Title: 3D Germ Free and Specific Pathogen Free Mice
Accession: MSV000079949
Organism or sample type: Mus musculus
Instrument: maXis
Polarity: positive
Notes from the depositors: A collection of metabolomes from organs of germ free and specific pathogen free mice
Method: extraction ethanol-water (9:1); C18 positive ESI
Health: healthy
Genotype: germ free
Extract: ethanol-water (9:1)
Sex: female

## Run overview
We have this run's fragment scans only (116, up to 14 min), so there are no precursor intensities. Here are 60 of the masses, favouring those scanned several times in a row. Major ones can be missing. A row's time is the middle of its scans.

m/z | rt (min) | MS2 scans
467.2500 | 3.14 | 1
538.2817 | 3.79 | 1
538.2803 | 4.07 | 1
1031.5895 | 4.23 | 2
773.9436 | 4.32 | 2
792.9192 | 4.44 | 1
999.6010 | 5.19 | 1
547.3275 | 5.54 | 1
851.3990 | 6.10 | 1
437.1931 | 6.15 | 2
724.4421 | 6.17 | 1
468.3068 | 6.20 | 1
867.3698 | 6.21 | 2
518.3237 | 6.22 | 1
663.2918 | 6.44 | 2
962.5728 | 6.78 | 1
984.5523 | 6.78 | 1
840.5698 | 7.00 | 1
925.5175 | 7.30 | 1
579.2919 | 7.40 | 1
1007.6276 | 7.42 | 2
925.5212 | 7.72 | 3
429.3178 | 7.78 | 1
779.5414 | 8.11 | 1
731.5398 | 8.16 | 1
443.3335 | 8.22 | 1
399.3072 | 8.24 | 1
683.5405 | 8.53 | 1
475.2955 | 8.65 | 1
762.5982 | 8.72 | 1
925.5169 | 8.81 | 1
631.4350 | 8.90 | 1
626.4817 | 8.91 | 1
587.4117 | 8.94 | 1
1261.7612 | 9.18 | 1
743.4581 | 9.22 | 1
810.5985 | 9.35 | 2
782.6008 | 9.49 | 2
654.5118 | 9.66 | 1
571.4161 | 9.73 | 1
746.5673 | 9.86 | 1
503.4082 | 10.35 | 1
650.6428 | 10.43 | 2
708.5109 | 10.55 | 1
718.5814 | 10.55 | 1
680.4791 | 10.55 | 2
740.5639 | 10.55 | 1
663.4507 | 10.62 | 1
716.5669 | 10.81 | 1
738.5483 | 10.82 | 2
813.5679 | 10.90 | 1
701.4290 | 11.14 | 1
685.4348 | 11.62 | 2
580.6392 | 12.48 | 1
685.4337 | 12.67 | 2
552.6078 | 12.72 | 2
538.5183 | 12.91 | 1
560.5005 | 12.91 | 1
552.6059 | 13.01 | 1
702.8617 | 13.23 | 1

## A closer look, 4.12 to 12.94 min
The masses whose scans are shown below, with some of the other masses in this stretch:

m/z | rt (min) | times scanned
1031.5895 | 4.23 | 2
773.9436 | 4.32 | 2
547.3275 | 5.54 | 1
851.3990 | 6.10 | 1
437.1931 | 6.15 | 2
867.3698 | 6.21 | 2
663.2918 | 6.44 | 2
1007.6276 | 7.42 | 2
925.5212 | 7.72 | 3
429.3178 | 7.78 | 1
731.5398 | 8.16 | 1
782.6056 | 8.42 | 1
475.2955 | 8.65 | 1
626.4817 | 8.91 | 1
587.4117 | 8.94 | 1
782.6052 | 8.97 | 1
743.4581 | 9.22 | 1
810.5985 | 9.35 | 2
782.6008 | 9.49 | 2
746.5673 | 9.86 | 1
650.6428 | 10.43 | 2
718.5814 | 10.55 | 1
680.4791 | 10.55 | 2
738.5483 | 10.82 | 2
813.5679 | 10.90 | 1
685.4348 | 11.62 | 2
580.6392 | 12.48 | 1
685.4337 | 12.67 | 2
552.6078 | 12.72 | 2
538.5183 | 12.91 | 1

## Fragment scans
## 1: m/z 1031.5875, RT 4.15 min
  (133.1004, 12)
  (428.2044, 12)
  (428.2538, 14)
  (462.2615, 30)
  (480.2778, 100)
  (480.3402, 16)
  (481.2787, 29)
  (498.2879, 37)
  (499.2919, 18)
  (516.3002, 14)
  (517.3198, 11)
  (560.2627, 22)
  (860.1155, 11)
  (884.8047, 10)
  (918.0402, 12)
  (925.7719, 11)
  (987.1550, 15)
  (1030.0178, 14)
Ion formula C52H91N2O14S2+; adduct and structure open. (p = 0.99).
Annotated peaks:
- 133.1004: C10H13+

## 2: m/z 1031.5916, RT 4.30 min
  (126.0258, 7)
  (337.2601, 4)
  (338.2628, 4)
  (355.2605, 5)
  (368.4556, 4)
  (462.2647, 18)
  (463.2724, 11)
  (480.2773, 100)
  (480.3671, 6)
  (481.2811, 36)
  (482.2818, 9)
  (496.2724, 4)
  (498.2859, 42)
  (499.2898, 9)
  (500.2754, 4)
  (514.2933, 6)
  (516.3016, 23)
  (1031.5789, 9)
Ion formula C52H91N2O14S2+; adduct and structure open. (p = 1.00). Likely class: Steroids and steroid derivatives.
Annotated peaks:
- 1031.5789: C52H91N2O14S2+ precursor
- 355.2605: C19H35N2O4+

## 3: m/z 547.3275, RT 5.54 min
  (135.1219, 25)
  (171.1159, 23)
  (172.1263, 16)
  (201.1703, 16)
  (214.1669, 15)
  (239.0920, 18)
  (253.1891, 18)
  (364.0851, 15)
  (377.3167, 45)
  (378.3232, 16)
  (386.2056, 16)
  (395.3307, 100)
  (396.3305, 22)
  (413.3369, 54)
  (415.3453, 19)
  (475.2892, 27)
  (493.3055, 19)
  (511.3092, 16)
Best ion formula, uncertain: C28H51O8S+. A better scan would help confirm this. Much of the strong signal is not assigned to this ion.

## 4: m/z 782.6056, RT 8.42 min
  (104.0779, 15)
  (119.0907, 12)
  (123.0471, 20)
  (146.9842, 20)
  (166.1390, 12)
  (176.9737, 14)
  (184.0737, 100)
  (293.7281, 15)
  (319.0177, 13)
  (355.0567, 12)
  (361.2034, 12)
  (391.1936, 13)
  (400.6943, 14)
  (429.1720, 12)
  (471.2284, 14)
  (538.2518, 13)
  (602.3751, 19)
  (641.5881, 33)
Best ion formula, uncertain: C45H85NO7P+.

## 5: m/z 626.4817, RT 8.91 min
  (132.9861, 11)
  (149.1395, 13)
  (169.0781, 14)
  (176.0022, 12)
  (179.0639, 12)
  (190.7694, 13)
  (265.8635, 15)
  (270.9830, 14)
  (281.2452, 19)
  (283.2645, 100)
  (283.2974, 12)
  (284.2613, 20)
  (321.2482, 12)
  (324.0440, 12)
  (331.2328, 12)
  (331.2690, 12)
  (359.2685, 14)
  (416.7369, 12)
Small ions: 149.1395 C5H17N4O+.

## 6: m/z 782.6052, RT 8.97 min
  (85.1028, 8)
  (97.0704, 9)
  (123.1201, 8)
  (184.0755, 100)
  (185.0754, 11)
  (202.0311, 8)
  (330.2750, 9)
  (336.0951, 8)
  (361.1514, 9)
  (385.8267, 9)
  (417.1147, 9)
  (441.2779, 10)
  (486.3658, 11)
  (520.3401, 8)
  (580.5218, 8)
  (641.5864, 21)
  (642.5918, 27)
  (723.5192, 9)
Best ion formula, uncertain: C45H85NO7P+. (p = 0.68). Likely class: Glycerophospholipids.
Annotated peaks:
- 642.5918: C39H81NO3P+ loss of C6H4O4
- 641.5864: C43H77O3+ loss of C2H8NO4P
- 520.3401: C26H51NO7P+
- 441.2779: C24H42O5P+
- 184.0755: C12H10NO+

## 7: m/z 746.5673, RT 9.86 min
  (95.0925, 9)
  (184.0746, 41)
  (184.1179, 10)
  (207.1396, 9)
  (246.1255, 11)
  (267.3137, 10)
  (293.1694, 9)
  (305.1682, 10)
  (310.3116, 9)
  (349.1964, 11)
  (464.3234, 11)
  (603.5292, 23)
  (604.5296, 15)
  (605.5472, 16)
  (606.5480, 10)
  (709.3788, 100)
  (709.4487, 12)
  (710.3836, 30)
Best ion formula, uncertain: C41H81NO8P+. Much of the strong signal is not assigned to this ion.

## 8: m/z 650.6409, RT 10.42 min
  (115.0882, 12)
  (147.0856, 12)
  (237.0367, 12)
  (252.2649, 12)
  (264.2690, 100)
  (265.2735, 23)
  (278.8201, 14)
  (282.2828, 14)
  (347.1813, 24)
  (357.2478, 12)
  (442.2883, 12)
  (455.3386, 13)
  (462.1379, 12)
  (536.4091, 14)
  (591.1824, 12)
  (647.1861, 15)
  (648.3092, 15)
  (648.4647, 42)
Tentatively the lipid Cer 42:1;O2 (C42H83NO3, [M+H]+). Much of the strong signal is not assigned to this ion.

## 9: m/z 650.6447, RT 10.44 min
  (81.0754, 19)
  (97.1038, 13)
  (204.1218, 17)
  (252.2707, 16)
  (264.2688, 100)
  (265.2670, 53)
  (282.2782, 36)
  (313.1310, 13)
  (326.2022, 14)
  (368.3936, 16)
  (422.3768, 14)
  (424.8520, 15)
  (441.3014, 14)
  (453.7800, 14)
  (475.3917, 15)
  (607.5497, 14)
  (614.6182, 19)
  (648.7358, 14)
Cer 18:1;O2/24:0, C42H83NO3, [M+H]+; ceramide by its class-specific fragments. Double-bond positions are not determined.
Annotated peaks:
- 282.2782: C18H36NO+
- 264.2688: C18H34N+

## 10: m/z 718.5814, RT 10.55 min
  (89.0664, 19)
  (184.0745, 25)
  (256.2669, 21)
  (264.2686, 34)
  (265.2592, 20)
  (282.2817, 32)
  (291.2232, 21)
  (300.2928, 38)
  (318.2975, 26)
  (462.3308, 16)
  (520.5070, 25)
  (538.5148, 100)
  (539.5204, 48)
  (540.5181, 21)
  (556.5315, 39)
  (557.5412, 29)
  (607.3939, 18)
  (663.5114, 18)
Best ion formula, uncertain: C40H80NO9+.

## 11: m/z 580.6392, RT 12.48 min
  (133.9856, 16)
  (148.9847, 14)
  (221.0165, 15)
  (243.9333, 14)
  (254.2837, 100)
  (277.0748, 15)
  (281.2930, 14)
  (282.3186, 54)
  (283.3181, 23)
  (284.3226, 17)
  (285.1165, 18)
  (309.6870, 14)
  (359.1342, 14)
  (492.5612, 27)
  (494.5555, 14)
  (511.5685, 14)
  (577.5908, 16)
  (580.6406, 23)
Best ion formula, uncertain: C39H82NO+. Much of the strong signal is not assigned to this ion.

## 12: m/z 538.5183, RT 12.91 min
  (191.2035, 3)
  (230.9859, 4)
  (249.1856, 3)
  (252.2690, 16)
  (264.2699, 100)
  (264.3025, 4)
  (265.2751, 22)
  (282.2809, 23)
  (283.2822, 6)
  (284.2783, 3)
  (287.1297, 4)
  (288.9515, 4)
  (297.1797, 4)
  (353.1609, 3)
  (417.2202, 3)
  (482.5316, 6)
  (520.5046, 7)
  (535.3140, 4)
Lipid: Cer 18:1;O2/16:0 (C34H67NO3, [M+H]+). Double-bond positions are not determined.
Annotated peaks:
- 482.5316: C32H68NO+ loss of C2O2
- 264.2699: C18H34N+
- 252.2690: C17H34N+

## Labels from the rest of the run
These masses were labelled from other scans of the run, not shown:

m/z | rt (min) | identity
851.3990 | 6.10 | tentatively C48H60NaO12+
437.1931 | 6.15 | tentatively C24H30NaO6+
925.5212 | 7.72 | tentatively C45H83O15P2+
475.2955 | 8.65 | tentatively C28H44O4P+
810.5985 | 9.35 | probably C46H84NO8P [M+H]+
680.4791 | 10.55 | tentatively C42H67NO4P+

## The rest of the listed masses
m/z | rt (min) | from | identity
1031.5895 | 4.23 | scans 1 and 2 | C52H91N2O14S2+
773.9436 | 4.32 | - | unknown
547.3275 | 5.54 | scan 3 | tentatively C28H51O8S+ (the spectrum may be mixed)
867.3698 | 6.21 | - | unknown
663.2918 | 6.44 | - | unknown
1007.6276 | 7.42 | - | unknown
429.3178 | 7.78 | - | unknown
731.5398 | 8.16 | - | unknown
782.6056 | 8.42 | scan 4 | tentatively C45H85NO7P+
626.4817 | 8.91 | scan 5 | unknown
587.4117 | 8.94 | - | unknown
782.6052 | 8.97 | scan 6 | tentatively C45H85NO7P+
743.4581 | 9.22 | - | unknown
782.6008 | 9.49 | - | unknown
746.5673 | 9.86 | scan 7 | tentatively C41H81NO8P+ (the spectrum may be mixed)
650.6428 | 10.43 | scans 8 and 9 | Cer 18:1;O2/24:0, C42H83NO3 [M+H]+
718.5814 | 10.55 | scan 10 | tentatively C40H80NO9+
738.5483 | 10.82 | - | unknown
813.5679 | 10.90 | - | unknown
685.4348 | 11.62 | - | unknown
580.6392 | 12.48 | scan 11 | tentatively C39H82NO+ (the spectrum may be mixed)
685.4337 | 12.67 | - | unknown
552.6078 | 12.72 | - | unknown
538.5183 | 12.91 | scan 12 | Cer 18:1;O2/16:0, C34H67NO3 [M+H]+